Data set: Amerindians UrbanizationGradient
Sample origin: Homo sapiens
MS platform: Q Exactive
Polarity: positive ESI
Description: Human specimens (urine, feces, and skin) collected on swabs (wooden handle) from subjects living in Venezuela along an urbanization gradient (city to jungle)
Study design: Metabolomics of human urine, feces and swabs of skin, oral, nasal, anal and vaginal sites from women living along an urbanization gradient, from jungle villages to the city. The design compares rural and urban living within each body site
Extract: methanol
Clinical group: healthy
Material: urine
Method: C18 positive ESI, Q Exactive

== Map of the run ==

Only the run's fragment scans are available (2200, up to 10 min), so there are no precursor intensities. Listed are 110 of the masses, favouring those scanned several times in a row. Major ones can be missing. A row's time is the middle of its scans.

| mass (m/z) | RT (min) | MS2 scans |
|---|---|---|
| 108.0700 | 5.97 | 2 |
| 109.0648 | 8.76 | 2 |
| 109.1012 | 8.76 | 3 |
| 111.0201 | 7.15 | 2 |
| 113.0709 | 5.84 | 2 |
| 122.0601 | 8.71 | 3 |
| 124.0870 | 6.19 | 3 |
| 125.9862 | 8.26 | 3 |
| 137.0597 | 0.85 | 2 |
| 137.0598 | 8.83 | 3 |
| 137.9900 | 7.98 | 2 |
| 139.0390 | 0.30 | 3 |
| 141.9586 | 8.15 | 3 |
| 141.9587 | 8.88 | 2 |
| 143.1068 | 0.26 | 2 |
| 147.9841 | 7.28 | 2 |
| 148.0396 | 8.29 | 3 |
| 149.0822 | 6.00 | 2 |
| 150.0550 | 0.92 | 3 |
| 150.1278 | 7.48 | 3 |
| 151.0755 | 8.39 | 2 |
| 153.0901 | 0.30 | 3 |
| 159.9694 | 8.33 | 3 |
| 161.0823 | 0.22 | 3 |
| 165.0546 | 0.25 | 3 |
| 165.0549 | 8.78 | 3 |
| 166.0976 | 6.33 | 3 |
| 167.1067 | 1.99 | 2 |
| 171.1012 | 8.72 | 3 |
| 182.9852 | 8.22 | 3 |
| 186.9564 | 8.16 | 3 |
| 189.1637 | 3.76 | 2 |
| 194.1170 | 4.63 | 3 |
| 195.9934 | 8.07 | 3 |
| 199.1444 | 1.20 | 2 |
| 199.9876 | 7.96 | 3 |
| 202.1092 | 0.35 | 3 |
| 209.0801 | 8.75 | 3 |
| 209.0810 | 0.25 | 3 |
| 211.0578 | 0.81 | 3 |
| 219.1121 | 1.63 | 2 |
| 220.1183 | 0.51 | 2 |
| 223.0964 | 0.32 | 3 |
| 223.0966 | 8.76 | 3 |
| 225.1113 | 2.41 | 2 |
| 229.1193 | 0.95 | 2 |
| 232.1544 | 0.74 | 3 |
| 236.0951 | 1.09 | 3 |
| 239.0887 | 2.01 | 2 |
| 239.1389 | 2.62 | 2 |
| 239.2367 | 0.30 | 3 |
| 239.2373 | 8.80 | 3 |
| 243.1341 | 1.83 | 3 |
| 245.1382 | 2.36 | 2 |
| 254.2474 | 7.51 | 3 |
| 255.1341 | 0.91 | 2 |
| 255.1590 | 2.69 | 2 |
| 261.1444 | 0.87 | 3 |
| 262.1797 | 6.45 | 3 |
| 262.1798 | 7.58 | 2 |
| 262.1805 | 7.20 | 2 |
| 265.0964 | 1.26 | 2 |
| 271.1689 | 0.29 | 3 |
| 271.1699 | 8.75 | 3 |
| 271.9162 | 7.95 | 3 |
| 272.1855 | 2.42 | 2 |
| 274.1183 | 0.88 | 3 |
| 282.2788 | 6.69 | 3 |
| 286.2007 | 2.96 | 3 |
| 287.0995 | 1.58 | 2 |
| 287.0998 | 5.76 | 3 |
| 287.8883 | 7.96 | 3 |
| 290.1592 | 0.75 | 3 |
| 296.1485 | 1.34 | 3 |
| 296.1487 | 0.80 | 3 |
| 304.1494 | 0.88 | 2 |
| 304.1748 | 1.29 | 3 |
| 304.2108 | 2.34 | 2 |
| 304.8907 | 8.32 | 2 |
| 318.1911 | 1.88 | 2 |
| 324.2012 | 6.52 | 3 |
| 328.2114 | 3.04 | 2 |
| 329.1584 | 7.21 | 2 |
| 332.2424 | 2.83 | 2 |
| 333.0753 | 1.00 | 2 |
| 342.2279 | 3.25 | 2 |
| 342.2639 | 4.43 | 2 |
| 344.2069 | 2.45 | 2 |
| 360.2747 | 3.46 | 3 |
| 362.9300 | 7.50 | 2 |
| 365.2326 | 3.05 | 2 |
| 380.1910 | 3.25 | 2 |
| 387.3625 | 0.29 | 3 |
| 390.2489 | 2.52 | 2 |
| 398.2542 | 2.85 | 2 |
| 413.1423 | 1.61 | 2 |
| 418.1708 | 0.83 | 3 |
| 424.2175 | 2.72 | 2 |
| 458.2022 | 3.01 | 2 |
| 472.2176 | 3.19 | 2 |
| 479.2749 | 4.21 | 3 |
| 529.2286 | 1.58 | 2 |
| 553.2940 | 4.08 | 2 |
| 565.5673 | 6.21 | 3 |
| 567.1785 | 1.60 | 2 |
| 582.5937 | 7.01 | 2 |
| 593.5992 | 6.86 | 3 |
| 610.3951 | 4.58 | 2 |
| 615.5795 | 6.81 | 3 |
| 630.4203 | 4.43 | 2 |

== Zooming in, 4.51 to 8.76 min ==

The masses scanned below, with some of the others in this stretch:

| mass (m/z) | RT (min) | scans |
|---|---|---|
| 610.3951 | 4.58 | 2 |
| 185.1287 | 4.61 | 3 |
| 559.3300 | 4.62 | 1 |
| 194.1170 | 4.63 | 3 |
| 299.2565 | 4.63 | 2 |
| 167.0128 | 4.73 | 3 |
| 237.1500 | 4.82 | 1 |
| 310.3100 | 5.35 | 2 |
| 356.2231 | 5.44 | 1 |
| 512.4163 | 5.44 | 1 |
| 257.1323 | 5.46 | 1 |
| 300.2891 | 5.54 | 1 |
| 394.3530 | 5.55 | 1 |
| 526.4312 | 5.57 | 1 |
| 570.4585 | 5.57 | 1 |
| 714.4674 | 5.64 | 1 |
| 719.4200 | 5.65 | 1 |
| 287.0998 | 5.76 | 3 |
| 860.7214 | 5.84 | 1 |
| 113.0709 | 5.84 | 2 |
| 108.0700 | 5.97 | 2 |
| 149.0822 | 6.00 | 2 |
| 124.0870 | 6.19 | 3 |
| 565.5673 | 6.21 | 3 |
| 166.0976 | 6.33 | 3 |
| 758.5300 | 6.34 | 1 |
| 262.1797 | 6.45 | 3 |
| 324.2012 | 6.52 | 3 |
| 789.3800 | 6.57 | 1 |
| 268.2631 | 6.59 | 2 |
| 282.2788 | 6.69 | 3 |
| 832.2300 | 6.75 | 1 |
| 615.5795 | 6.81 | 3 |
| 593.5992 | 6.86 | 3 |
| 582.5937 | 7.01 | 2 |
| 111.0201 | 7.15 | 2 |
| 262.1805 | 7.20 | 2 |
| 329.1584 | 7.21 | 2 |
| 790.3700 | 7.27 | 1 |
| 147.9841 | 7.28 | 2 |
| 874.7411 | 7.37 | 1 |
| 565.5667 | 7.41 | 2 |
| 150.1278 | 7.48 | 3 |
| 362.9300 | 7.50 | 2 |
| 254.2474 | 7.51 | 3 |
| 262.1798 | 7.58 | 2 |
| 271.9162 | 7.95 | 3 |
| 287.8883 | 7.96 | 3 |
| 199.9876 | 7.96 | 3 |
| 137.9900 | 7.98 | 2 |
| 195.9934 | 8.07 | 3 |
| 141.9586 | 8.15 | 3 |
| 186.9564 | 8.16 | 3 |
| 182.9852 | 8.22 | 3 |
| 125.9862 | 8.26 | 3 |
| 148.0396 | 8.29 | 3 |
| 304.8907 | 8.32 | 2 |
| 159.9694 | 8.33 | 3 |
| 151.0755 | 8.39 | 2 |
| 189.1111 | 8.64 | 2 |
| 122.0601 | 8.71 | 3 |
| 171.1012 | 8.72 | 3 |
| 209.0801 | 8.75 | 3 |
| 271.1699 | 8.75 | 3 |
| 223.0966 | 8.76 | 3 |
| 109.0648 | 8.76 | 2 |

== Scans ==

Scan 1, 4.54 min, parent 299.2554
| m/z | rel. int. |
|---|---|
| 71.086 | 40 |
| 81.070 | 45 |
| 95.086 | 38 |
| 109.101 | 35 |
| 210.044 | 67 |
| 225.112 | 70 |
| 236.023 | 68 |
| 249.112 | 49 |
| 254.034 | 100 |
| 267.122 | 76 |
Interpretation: By mass alone: 95.086 C7H11+, 81.070 C6H9+, 71.086 C5H11+.

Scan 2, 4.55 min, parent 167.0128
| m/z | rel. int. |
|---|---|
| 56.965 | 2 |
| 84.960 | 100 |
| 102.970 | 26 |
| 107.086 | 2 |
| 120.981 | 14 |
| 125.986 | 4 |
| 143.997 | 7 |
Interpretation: Likely inorganic or metal-containing ion. Confidence 0.80.

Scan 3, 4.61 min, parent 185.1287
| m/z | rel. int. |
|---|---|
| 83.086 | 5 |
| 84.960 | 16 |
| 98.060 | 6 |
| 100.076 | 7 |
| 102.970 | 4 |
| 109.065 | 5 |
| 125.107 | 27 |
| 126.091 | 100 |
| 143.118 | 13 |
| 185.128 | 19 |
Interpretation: C9H17N2O2+; most likely C9H16N2O2 as [M+H]+. No structure assigned. Confidence 0.87.
Annotated peaks: 185.128 = C9H17N2O2+ precursor; 143.118 = C7H15N2O+ (loss of C2H2O); 126.091 = C7H12NO+ (loss of C2H5NO); 125.107 = C7H13N2+ (loss of C2H4O2); 109.065 = C7H9O+ (loss of C2H8N2O); 100.076 = C5H10NO+ (loss of C4H7NO); 98.060 = C5H8NO+ (loss of C4H9NO); 83.086 = C6H11+ (loss of C3H6N2O2)
Possible structures for C9H16N2O2 [M+H]+ (probability): N-[3-(2-oxopyrrolidin-1-yl)propyl]acetamide, CC(=O)NCCCN1CCCC1=O: 0.51; none of these: 0.49

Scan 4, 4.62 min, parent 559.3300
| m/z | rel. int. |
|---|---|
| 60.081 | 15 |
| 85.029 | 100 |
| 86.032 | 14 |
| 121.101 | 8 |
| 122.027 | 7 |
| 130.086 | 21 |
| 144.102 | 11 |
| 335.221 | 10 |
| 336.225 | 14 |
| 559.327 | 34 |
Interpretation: By mass alone: 144.102 C7H14NO2+, 121.101 C9H13+, 85.029 C4H5O2+, 60.081 C3H10N+. Possible markers: 85.029 (the acylcarnitine marker).

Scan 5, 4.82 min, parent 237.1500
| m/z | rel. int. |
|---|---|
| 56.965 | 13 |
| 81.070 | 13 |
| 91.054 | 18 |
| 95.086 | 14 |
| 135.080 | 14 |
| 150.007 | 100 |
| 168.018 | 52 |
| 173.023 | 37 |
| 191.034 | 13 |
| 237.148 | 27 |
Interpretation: The ion is C14H21O3+. Some main peaks are unassigned, so the spectrum may be mixed.

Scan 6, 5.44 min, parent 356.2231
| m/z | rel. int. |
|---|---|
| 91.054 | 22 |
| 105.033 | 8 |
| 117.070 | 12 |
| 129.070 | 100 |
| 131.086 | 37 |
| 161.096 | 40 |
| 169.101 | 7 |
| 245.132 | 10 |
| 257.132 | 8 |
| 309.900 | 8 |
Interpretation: C22H30NO3+; most likely C22H26O3 as [M+NH4]+. No structure assigned. Confidence 0.96.
Annotated peaks: 257.132 = C20H17+; 245.132 = C19H17+; 169.101 = C13H13+ (loss of C9H17NO3); 161.096 = C11H13O+ (loss of C11H17NO2); 131.086 = C10H11+; 129.070 = C10H9+; 117.070 = C9H9+; 105.033 = C7H5O+; 91.054 = C7H7+

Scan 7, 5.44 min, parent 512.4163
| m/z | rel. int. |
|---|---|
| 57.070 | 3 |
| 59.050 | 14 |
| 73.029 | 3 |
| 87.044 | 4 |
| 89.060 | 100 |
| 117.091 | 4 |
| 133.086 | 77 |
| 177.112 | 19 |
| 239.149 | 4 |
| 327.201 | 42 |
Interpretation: C26H58NO8+; most likely C26H54O8 as [M+NH4]+. No structure assigned. Confidence 0.95.
Annotated peaks: 327.201 = C14H31O8+ (loss of C12H27N); 239.149 = C10H23O6+; 177.112 = C8H17O4+; 133.086 = C6H13O3+; 117.091 = C6H13O2+; 89.060 = C4H9O2+; 59.050 = C3H7O+

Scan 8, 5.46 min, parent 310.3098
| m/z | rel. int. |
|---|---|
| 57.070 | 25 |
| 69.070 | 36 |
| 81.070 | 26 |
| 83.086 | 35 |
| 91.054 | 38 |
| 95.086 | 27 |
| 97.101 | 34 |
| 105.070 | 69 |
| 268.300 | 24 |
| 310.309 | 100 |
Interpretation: Tentative composition C20H40NO+. Confidence 0.81.
Annotated peaks: 310.309 = C20H40NO+ precursor; 268.300 = C18H38N+ (loss of C2H2O); 105.070 = C8H9+; 97.101 = C7H13+; 95.086 = C7H11+; 91.054 = C7H7+; 83.086 = C6H11+; 81.070 = C6H9+; 69.070 = C5H9+; 57.070 = C4H9+

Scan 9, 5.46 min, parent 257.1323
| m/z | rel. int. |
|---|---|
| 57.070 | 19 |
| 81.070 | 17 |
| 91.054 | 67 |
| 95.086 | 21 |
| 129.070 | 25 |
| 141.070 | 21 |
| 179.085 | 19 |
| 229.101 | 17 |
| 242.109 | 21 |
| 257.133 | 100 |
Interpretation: The ion is C20H17+. Confidence 1.00.
Annotated peaks: 257.133 = C20H17+ precursor; 242.109 = C19H14+•; 229.101 = C18H13+ (loss of C2H4); 179.085 = C14H11+ (loss of C6H6); 141.070 = C11H9+ (loss of C9H8); 129.070 = C10H9+ (loss of C10H8); 91.054 = C7H7+ (loss of C13H10); 81.070 = C6H9+ (loss of C14H8); 57.070 = C4H9+

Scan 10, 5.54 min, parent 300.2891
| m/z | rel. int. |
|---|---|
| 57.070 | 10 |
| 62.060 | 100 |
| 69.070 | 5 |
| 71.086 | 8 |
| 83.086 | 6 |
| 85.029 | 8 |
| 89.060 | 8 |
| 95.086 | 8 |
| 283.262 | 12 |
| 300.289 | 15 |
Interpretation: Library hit: Palmitoylethanolamide; C18H37NO2; [M+H]+; C(CCCCC)CCCCCCCCCC(=O)NCCO. In shorthand, NAE 16:0. Chain isomers are possible.
Annotated peaks: 300.289 = C18H38NO2+ precursor; 283.262 = C18H35O2+ (loss of NH3); 95.086 = C7H11+; 83.086 = C6H11+; 71.086 = C5H11+; 69.070 = C5H9+; 62.060 = C2H8NO+; 57.070 = C4H9+

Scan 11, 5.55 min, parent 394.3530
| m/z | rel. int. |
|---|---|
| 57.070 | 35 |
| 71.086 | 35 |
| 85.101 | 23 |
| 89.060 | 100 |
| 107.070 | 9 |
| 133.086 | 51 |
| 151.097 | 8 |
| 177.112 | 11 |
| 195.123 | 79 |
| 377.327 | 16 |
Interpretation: C21H48NO5+; most likely C21H44O5 as [M+NH4]+. No structure assigned. Confidence 0.99.
Annotated peaks: 377.327 = C21H45O5+ (loss of NH3); 195.123 = C8H19O5+ (loss of C13H29N); 151.097 = C6H15O4+; 107.070 = C4H11O3+; 85.101 = C6H13+; 71.086 = C5H11+; 57.070 = C4H9+

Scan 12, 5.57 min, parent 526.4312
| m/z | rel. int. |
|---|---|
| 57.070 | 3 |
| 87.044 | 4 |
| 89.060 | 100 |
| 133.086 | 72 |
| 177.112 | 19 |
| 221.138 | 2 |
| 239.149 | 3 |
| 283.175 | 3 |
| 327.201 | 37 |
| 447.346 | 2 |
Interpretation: C27H60NO8+; most likely C27H56O8 as [M+NH4]+. No structure assigned. Confidence 0.90.
Annotated peaks: 327.201 = C14H31O8+ (loss of C13H29N); 87.044 = C4H7O2+
Possible structures for C27H56O8 [M+NH4]+ (probability): CCCCCCCCCCCCCOCCOCCOCCOCCOCCOCCOCCO: 0.18; CCCCCCCCCCCC(C)OCCOCCOCCOCCOCCOCCOCCO (in silico): 0.06; none of these: 0.76

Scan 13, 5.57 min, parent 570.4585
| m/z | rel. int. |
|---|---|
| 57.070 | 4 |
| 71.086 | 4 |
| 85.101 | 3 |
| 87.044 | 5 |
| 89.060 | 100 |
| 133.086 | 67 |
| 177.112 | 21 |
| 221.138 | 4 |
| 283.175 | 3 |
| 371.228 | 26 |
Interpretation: C29H64NO9+; most likely C29H60O9 as [M+NH4]+. No structure assigned. Confidence 0.96.
Annotated peaks: 371.228 = C16H35O9+ (loss of C13H29N); 177.112 = C8H17O4+; 133.086 = C6H13O3+; 89.060 = C4H9O2+; 87.044 = C4H7O2+; 57.070 = C4H9+
Possible structures for C29H60O9 [M+NH4]+ (probability): CCCCCCCCCCCC(C)OCCOCCOCCOCCOCCOCCOCCOCCO: 0.26; CCCCCCCCCCCCCOCCOCCOCCOCCOCCOCCOCCOCCO: 0.14; CCCCCCCCCCC(CC)OCCOCCOCCOCCOCCOCCOCCOCCO (in silico): 0.04; CCCCCCC(CCCCCC)OCCOCCOCCOCCOCCOCCOCCOCCO (in silico): 0.03; none of these: 0.53

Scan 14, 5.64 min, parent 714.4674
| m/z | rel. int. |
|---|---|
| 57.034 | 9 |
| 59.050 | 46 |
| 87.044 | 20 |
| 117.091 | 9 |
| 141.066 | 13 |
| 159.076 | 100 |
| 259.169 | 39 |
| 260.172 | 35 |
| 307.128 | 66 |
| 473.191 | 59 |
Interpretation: Likely Antioxidant 697, CC(C)(C)c1cc(CCC(=O)OCCNC(=O)C(=O)NCCOC(=O)CCc2cc(C(C)(C)C)c(O)c(C(C)(C)C)c2)cc(C(C)(C)C)c1O (C40H60N2O8, [M+NH4]+). Confidence 0.75.
Annotated peaks: 473.191 = C24H29N2O8+; 307.128 = C15H19N2O5+; 259.169 = C17H23O2+; 159.076 = C6H11N2O3+; 141.066 = C6H9N2O2+; 117.091 = C6H13O2+; 87.044 = C4H7O2+; 59.050 = C3H7O+; 57.034 = C3H5O+
Possible structures for C40H60N2O8 [M+NH4]+ (probability): Antioxidant 697, CC(C)(C)c1cc(CCC(=O)OCCNC(=O)C(=O)NCCOC(=O)CCc2cc(C(C)(C)C)c(O)c(C(C)(C)C)c2)cc(C(C)(C)C)c1O: 0.75; CC(C)(C)c1cc(CCC(=O)OCCN(CCOC(=O)CCc2cc(C(C)(C)C)c(O)c(C(C)(C)C)c2)C(=O)C(N)=O)cc(C(C)(C)C)c1O: 0.07; none of these: 0.18

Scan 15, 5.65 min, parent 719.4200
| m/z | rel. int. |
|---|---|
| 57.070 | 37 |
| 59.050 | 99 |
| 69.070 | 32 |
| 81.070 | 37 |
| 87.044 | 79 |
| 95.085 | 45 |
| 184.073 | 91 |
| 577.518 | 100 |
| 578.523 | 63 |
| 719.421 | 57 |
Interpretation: Comes out with scan 14, and the two masses fit one molecule, C40H60N2O8, as [M+NH4]+ there and [M+Na]+ here. Without that clue: By mass alone: 95.085 C7H11+, 87.044 C4H7O2+, 81.070 C6H9+, 69.070 C5H9+, 59.050 C3H7O+, 57.070 C4H9+.

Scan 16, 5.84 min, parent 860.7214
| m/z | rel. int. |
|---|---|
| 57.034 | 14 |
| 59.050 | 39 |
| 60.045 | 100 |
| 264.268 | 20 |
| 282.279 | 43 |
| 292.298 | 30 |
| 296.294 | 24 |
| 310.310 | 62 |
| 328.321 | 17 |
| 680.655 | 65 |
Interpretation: Probably HexCer 43:0;O4, C49H97NO10, as [M+H]+. Confidence 0.75.
Annotated peaks: 680.655 = C43H86NO4+ (loss of C6H12O6); 328.321 = C20H42NO2+; 310.310 = C20H40NO+; 296.294 = C19H38NO+; 282.279 = C18H36NO+; 264.268 = C18H34N+; 60.045 = C2H6NO+; 59.050 = C3H7O+; 57.034 = C3H5O+

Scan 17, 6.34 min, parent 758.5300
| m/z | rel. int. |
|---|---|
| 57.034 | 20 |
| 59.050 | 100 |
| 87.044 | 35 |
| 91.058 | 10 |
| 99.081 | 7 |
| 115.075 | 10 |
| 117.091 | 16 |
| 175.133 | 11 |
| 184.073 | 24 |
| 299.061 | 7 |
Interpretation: By mass alone: 117.091 C6H13O2+, 99.081 C6H11O+, 87.044 C4H7O2+, 59.050 C3H7O+, 57.034 C3H5O+. Tentative formulas, best first: C41H77NO9P+ 0.21.

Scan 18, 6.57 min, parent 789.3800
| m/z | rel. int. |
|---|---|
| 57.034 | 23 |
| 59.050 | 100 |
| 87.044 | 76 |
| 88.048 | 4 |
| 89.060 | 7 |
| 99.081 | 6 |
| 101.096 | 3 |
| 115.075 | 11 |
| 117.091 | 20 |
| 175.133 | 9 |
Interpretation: By mass alone: 117.091 C6H13O2+, 115.075 C6H11O2+, 99.081 C6H11O+, 89.060 C4H9O2+, 87.044 C4H7O2+, 59.050 C3H7O+, 57.034 C3H5O+.

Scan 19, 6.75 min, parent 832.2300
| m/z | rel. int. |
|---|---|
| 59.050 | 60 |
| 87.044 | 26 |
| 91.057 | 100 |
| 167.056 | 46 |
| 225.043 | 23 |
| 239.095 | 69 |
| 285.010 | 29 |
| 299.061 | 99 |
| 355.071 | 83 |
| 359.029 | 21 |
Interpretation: Likely siloxane background ion. Confidence 0.95.

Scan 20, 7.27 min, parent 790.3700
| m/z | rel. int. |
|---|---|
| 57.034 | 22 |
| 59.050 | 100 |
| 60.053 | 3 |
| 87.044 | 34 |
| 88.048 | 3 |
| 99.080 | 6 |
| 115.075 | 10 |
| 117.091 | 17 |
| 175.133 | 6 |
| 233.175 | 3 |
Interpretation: By mass alone: 115.075 C6H11O2+, 87.044 C4H7O2+, 59.050 C3H7O+, 57.034 C3H5O+.

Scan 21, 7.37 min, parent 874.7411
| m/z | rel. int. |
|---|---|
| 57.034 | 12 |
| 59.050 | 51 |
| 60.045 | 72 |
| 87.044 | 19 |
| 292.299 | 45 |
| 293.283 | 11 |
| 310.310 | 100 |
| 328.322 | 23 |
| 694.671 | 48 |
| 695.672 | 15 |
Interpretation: By mass alone: 87.044 C4H7O2+, 60.045 C2H6NO+, 59.050 C3H7O+, 57.034 C3H5O+.

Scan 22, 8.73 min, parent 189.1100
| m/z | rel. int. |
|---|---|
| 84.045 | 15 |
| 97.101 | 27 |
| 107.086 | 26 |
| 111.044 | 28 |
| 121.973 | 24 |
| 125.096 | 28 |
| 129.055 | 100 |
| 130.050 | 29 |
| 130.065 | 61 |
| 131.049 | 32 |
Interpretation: By mass alone: 130.050 C5H8NO3+, 129.055 C6H9O3+.

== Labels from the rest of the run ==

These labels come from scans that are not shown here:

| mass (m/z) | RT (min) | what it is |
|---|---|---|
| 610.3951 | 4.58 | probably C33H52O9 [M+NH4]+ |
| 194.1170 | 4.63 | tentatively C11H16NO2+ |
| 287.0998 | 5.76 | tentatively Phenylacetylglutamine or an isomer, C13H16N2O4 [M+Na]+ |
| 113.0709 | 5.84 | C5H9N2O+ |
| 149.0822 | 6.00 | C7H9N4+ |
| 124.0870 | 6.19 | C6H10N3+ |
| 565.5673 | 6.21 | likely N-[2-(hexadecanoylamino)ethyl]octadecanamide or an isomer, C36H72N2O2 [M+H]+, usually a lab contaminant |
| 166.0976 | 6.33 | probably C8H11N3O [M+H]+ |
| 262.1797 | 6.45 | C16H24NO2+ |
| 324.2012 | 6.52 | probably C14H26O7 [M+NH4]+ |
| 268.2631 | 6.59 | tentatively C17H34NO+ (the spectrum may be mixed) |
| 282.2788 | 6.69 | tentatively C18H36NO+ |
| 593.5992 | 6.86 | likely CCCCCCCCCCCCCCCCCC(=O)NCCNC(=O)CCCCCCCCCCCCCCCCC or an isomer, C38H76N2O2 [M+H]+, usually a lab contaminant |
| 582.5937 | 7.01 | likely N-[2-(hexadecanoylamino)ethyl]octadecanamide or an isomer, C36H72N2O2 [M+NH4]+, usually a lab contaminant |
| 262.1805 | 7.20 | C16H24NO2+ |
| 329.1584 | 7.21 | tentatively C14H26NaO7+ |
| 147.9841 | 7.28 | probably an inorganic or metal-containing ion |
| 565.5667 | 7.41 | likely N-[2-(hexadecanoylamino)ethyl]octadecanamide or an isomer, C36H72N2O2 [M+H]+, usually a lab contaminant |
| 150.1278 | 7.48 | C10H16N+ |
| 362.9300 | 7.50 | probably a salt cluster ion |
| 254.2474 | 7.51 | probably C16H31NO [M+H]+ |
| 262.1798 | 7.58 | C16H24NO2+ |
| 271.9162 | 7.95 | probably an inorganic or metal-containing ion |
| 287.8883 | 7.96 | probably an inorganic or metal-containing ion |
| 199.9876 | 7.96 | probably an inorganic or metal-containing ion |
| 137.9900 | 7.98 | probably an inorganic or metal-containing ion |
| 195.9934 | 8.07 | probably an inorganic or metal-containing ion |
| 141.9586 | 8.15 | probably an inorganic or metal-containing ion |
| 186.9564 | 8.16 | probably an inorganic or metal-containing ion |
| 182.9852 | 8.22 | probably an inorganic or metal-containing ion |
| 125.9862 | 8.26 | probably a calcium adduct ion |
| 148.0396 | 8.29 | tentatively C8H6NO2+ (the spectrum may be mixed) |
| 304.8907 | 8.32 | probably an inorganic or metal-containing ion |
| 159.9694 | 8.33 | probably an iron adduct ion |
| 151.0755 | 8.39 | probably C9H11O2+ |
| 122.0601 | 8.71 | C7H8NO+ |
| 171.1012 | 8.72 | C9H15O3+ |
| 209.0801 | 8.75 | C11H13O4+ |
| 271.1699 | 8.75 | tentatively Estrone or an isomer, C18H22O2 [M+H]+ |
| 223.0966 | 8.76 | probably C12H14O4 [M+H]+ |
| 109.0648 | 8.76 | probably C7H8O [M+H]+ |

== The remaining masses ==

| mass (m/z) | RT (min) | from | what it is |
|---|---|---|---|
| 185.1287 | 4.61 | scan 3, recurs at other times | probably C9H16N2O2 [M+H]+ (perhaps background, or a peak's tail) |
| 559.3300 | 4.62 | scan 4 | unlabelled |
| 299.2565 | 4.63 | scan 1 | unlabelled |
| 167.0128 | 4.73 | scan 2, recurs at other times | probably an inorganic or metal-containing ion (perhaps background, or a peak's tail) |
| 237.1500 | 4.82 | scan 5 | probably C14H21O3+ (the spectrum may be mixed) |
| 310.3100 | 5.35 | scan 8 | tentatively C20H40NO+ |
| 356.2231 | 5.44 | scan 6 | probably C22H26O3 [M+NH4]+ |
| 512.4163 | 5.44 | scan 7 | probably C26H54O8 [M+NH4]+, in a PEG-type series, so probably a contaminant |
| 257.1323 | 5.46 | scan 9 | C20H17+ |
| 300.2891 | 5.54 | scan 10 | putatively Palmitoylethanolamide or an isomer, C18H37NO2 [M+H]+ |
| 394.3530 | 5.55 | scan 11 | probably C21H44O5 [M+NH4]+ |
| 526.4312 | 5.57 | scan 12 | probably C27H56O8 [M+NH4]+ |
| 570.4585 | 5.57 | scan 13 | probably C29H60O9 [M+NH4]+ |
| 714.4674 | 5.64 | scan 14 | likely Antioxidant 697, C40H60N2O8 [M+NH4]+, usually a lab contaminant |
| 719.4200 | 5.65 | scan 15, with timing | probably [M+Na]+ of the molecule that gives 714.4674 (likely Antioxidant 697), usually a lab contaminant |
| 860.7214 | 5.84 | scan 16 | likely HexCer 43:0;O4, C49H97NO10 [M+H]+ |
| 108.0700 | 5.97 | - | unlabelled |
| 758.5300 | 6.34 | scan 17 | unlabelled |
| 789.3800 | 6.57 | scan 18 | unlabelled |
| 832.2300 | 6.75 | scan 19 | probably a siloxane background ion |
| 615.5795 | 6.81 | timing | probably [M+Na]+ of the molecule that gives 593.5992 (C38H76N2O2), usually a lab contaminant |
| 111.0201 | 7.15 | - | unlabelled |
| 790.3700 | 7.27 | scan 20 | unlabelled |
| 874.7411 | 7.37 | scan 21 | unlabelled |
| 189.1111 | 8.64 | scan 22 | unlabelled |

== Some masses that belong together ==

- At 5.64 min, 2 masses probably come from one molecule, likely Antioxidant 697 (C40H60N2O8), usually a lab contaminant: 714.4674 [M+NH4]+ and 719.4200 [M+Na]+.
- At 6.86 min, 2 masses probably come from one molecule, likely CCCCCCCCCCCCCCCCCC(=O)NCCNC(=O)CCCCCCCCCCCCCCCCC or an isomer (C38H76N2O2), usually a lab contaminant: 593.5992 [M+H]+ and 615.5795 [M+Na]+.